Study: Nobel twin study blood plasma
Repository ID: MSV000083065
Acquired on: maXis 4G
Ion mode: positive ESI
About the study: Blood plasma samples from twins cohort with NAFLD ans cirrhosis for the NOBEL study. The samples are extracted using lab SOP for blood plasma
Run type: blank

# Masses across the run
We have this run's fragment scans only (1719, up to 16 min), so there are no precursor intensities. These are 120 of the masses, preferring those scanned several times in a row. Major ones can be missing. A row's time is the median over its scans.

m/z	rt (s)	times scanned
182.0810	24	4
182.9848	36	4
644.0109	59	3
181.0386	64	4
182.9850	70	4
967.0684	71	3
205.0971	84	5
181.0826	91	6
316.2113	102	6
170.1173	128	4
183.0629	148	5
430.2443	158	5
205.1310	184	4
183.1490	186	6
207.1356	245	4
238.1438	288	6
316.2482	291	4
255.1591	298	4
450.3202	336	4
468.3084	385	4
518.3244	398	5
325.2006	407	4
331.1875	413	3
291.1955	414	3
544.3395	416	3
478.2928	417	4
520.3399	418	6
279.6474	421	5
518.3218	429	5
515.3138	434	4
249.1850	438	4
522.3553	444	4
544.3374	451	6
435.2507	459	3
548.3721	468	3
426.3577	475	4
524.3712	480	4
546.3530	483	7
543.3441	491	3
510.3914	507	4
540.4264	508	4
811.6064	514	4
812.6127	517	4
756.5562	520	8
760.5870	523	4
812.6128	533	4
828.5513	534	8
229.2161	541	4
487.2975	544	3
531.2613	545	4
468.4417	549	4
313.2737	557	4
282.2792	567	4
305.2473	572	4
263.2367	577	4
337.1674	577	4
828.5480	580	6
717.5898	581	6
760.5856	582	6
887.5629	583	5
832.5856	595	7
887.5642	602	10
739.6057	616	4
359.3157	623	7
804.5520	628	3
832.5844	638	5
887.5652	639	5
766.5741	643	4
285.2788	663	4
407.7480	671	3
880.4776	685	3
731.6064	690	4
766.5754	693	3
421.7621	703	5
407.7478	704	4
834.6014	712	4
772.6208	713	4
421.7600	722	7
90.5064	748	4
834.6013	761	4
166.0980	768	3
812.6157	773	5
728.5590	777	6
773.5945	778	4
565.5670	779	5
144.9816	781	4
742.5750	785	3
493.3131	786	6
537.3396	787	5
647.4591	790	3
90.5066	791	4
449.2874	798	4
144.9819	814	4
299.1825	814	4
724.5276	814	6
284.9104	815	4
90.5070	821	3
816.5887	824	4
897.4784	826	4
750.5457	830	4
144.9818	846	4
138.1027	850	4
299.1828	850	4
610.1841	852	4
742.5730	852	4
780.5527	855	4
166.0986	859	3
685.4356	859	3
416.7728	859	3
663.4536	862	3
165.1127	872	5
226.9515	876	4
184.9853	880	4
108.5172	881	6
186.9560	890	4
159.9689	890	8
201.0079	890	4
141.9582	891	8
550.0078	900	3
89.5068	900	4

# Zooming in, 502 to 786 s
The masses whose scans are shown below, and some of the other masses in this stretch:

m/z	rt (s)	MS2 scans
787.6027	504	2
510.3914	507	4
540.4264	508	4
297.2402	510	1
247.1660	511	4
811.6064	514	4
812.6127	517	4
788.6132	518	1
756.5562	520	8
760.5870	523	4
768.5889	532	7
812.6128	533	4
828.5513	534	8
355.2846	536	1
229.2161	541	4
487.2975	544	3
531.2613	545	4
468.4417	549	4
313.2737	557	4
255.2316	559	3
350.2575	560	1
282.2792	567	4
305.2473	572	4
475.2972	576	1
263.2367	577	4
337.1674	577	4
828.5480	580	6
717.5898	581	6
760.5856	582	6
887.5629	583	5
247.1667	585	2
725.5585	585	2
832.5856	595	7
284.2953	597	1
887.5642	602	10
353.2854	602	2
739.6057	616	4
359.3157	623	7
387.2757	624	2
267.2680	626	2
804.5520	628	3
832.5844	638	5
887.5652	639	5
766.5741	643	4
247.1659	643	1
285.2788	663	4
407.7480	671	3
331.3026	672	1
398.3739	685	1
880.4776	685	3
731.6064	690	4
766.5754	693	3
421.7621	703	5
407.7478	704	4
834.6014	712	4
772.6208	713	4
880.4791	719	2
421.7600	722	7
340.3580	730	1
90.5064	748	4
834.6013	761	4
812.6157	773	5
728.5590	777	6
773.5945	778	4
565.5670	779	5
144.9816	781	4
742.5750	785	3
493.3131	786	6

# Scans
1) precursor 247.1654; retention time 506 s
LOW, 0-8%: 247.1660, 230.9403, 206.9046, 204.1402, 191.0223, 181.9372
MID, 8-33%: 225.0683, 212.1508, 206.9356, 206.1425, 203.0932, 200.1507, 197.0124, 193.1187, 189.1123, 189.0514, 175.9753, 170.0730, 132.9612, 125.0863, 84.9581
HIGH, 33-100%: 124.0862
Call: Tentative composition C11H23N2O4+. Much of the strong signal is not assigned to this ion.

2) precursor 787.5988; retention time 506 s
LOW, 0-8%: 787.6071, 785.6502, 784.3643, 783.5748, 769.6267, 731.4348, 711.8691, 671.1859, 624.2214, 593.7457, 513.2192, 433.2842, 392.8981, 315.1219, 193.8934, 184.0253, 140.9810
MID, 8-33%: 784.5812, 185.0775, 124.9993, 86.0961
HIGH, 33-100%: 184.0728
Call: Tentative composition C44H85NO8P+. The selected precursor is its M+1 isotope peak. (p = 0.57)

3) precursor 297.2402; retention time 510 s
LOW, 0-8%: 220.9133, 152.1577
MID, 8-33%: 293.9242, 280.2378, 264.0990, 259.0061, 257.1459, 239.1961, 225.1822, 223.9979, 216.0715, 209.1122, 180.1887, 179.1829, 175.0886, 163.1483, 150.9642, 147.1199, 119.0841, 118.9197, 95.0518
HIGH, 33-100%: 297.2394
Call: Tentative composition C18H33O3+. This scan alone may not settle the call.

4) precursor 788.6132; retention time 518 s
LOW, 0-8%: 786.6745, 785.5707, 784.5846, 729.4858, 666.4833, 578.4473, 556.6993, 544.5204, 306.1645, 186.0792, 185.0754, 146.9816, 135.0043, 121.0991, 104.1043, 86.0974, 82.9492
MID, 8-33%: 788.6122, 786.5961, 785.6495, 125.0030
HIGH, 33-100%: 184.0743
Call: Ion C44H87NO8P+, likely [M+H]+ of C44H86NO8P; structure open. (p = 0.92) Class: Glycerophospholipids. This scan alone may not settle the call.

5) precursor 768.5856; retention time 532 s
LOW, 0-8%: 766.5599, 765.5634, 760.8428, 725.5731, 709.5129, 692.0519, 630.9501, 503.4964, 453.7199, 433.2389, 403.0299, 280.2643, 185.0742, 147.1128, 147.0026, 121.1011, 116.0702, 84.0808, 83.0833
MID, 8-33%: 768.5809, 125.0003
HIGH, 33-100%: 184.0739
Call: Probably PC O-36:4, C44H82NO7P, as [M+H]+. (p = 0.75).
Annotated peaks:
116.0702 C5H10NO2+
125.0003 C2H6O4P+
709.5129 C41H74O7P+
768.5809 C44H83NO7P+ precursor

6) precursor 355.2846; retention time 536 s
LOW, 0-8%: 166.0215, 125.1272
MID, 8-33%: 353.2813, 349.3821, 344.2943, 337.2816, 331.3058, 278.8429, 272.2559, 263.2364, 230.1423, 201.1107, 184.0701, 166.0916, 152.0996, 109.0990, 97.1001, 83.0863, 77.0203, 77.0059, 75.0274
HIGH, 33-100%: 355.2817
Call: Small ions: 97.1001 C7H13+, 83.0863 C6H11+.

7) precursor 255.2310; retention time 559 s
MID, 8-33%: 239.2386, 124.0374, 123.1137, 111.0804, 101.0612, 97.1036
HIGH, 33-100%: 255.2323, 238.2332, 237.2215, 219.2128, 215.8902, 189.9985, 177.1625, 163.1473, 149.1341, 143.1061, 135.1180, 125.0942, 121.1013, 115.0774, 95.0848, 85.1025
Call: Ion C16H31O2+, likely [M+H]+ of C16H30O2; structure open.

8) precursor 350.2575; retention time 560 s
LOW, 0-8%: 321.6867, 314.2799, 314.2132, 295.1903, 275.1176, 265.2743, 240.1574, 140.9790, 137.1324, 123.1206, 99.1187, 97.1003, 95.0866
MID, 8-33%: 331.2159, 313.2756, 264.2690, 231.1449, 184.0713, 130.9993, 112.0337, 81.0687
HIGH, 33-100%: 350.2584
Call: Small ions: 137.1324 C10H17+, 97.1003 C7H13+.

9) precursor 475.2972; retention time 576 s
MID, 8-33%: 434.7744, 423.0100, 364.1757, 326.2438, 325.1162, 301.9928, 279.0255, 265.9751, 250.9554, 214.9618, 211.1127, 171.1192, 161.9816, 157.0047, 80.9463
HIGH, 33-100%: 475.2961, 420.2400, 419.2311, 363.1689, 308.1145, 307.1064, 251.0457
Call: Tentative composition C28H44O4P+. (p = 0.68). Class: Organic phosphoric acids and derivatives.
Chance of each structure for C28H43O4P [M+H]+:
CC(C)(C)CC(C)(C)c1ccc(OP(=O)(O)Oc2ccc(C(C)(C)CC(C)(C)C)cc2)cc1: 0.20
bis(2,4-ditert-butylphenyl) hydrogen phosphate, CC(C)(C)c1ccc(OP(=O)(O)Oc2ccc(C(C)(C)C)cc2C(C)(C)C)c(C(C)(C)C)c1: 0.10
bis(4-tert-butylphenyl) 2-ethylhexyl phosphate, CCCCC(CC)COP(=O)(Oc1ccc(C(C)(C)C)cc1)Oc1ccc(C(C)(C)C)cc1: 0.09
bis(4-octylphenyl) hydrogen phosphate, CCCCCCCCc1ccc(OP(=O)(O)Oc2ccc(CCCCCCCC)cc2)cc1: 0.08
not listed: 0.53
Annotated peaks:
157.0047 C6H6O3P+
251.0457 C12H12O4P+
307.1064 C16H20O4P+
308.1145 C16H21O4P+•
363.1689 C20H28O4P+
419.2311 C24H36O4P+
420.2400 C24H37O4P+•
475.2961 C28H44O4P+ precursor

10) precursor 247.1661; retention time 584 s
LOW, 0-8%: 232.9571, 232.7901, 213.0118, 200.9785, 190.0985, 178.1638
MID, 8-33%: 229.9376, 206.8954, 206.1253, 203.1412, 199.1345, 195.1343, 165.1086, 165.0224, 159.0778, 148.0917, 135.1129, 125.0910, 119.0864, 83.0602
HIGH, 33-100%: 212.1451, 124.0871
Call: Tentative composition C12H19N6+.

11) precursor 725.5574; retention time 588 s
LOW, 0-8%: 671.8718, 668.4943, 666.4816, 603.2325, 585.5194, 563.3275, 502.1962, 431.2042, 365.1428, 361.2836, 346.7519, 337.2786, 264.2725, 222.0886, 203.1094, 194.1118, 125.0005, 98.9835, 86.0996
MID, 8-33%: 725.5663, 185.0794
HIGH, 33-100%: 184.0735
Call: Ion C41H78N2O6P+, likely [M+H]+ of C41H77N2O6P; structure open. (p = 0.91).
Annotated peaks:
125.0005 C2H6O4P+
184.0735 C5H15NO4P+
666.4816 C38H69NO6P+

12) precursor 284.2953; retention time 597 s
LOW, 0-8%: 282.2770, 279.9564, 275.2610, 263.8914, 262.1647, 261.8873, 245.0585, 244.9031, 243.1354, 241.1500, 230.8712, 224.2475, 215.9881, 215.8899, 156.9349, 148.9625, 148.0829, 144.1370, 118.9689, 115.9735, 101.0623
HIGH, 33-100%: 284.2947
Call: Tentative composition C18H38NO+. This scan alone may not settle the call.

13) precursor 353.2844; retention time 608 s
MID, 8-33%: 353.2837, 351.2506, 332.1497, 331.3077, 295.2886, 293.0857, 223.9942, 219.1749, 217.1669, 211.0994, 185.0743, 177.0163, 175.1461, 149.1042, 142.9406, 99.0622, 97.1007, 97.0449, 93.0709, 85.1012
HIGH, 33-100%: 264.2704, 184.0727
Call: Small ions: 97.1007 C7H13+, 85.1012 C6H13+.

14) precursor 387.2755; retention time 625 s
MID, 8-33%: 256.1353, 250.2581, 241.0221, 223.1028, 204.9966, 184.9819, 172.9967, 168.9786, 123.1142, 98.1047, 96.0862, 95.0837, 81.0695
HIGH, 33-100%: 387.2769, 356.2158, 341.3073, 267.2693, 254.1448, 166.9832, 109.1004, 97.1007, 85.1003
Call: Small ions: 109.1004 C8H13+, 97.1007 C7H13+, 85.1003 C6H13+, 81.0695 C6H9+.

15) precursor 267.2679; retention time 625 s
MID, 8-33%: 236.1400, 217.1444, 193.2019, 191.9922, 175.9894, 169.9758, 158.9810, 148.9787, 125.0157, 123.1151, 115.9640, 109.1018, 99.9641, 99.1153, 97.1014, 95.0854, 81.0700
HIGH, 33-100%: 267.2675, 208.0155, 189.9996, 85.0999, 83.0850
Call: Tentative composition C18H35O+. Much of the strong signal is not assigned to this ion.

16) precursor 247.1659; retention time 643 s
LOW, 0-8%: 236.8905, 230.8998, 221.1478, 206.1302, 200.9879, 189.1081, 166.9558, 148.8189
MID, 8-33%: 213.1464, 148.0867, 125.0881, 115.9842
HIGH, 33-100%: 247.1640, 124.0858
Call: Tentative composition C12H19N6+. This scan alone may not settle the call. (p = 0.81).
Annotated peaks:
124.0858 C6H10N3+
148.0867 C8H10N3+
247.1640 C12H19N6+ precursor

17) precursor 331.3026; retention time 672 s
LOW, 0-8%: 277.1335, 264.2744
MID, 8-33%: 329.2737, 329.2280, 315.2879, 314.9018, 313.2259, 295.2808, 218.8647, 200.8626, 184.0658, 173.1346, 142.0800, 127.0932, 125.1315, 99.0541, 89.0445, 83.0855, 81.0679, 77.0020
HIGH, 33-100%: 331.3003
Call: Losses from the precursor: 2 H2O to 295.2808. Small ions: 125.1315 C9H17+, 83.0855 C6H11+.

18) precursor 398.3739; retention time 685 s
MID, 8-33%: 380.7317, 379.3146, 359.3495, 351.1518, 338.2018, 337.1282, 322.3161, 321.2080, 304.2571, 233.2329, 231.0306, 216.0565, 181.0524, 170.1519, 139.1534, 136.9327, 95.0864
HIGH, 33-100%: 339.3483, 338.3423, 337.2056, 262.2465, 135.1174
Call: Small ions: 135.1174 C10H15+.

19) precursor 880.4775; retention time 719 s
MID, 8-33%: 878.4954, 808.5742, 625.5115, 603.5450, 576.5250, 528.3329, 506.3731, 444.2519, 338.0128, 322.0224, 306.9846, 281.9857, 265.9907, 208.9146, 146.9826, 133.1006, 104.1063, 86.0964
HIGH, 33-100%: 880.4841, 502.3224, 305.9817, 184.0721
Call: Small ions: 133.1006 C10H13+, 104.1063 C5H14NO+, 86.0964 C5H12N+.

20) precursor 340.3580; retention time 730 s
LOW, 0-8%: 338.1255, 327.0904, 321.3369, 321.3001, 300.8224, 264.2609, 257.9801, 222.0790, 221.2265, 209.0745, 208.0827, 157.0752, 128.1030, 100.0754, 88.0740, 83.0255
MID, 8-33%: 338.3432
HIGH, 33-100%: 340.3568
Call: Tentative composition C22H46NO+.

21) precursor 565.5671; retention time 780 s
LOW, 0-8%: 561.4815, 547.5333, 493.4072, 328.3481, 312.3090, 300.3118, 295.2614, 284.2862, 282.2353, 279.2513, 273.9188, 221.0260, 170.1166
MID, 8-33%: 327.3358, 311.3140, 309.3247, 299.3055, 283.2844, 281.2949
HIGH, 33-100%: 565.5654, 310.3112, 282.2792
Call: Likely N-[2-(hexadecanoylamino)ethyl]octadecanamide, CCCCCCCCCCCCCCCCCC(=O)NCCNC(=O)CCCCCCCCCCCCCCC or a close isomer (C36H72N2O2, [M+H]+). (p = 0.72).
Annotated peaks:
281.2949 C18H37N2+
282.2792 C18H36NO+
299.3055 C18H39N2O+
309.3247 C20H41N2+
310.3112 C20H40NO+
327.3358 C20H43N2O+
565.5654 C36H73N2O2+ precursor

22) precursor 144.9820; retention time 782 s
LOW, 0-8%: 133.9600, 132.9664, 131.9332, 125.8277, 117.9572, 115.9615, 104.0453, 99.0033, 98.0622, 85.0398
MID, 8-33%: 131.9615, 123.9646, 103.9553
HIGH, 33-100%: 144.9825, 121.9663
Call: Reads as inorganic or metal-containing ion. (p = 0.80)

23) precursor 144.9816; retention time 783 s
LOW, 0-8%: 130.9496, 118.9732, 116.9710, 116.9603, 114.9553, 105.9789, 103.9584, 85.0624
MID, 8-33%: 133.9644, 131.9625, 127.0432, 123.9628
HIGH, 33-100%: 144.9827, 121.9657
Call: Reads as inorganic or metal-containing ion. (p = 0.80)

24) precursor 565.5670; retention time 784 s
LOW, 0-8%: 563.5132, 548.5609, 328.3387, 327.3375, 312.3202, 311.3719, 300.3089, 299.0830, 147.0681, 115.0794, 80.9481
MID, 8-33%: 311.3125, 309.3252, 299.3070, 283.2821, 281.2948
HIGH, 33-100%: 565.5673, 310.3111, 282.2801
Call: Likely N-[2-(hexadecanoylamino)ethyl]octadecanamide, CCCCCCCCCCCCCCCCCC(=O)NCCNC(=O)CCCCCCCCCCCCCCC or a close isomer (C36H72N2O2, [M+H]+). (p = 0.73). Class: Fatty Acyls.
Annotated peaks:
281.2948 C18H37N2+
282.2801 C18H36NO+
309.3252 C20H41N2+
310.3111 C20H40NO+
327.3375 C20H43N2O+
565.5673 C36H73N2O2+ precursor

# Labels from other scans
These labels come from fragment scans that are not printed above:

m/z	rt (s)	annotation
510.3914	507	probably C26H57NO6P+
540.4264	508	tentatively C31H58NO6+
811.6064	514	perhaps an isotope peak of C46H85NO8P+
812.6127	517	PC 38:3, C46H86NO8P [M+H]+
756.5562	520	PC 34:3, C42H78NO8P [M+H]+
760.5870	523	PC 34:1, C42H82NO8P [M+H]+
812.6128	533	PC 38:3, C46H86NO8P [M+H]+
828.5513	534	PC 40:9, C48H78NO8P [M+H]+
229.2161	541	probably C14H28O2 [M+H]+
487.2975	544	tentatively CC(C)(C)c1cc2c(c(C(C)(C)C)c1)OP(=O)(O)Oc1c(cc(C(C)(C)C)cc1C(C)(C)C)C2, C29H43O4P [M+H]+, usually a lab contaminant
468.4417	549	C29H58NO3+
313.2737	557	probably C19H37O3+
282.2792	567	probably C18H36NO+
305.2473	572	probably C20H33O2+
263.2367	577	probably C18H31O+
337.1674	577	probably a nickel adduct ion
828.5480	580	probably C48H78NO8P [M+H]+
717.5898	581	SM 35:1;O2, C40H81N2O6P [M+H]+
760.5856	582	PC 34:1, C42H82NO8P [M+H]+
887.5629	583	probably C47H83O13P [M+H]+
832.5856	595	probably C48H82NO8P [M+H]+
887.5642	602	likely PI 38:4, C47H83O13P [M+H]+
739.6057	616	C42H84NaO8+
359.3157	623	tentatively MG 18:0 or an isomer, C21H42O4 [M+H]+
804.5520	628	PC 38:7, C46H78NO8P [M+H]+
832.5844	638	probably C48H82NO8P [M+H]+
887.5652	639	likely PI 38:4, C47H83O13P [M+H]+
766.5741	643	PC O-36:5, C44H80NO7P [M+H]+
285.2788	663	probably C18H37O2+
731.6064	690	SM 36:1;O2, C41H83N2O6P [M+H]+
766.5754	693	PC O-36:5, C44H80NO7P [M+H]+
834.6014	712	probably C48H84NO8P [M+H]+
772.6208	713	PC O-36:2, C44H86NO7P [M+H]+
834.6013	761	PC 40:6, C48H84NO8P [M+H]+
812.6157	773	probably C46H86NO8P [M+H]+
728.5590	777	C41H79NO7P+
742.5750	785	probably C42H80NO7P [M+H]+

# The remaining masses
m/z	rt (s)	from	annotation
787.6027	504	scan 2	perhaps an isotope peak of C44H85NO8P+
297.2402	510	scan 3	tentatively C18H33O3+
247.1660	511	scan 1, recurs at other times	tentatively C11H23N2O4+ (the spectrum may be mixed) (perhaps background, or a peak's tail)
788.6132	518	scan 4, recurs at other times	probably C44H86NO8P [M+H]+ (perhaps background, or a peak's tail)
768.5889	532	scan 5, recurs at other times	likely PC O-36:4, C44H82NO7P [M+H]+ (perhaps background, or a peak's tail)
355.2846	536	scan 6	no label
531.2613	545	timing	probably [M+2Na-H]+ of the molecule that gives 487.2975 (C29H43O4P), usually a lab contaminant
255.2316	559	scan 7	probably C16H30O2 [M+H]+
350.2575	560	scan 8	no label
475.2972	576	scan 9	tentatively C28H44O4P+
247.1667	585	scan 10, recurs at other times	tentatively C12H19N6+ (perhaps background, or a peak's tail)
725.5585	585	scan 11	probably C41H77N2O6P [M+H]+
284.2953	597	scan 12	tentatively C18H38NO+
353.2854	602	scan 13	no label
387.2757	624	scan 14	no label
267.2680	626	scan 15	tentatively C18H35O+ (the spectrum may be mixed)
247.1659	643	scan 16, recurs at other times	tentatively C12H19N6+ (perhaps background, or a peak's tail)
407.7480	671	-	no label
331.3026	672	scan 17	no label
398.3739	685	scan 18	no label
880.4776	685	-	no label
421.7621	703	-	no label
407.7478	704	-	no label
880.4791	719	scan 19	no label
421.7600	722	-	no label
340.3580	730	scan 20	tentatively C22H46NO+
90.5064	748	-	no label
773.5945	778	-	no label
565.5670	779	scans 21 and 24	likely N-[2-(hexadecanoylamino)ethyl]octadecanamide or an isomer, C36H72N2O2 [M+H]+, usually a lab contaminant
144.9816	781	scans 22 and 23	probably an inorganic or metal-containing ion
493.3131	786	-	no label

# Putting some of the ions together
- At 544 s, 2 masses probably come from one molecule, tentatively CC(C)(C)c1cc2c(c(C(C)(C)C)c1)OP(=O)(O)Oc1c(cc(C(C)(C)C)cc1C(C)(C)C)C2 (C29H43O4P), usually a lab contaminant: 487.2975 [M+H]+ and 531.2613 [M+2Na-H]+.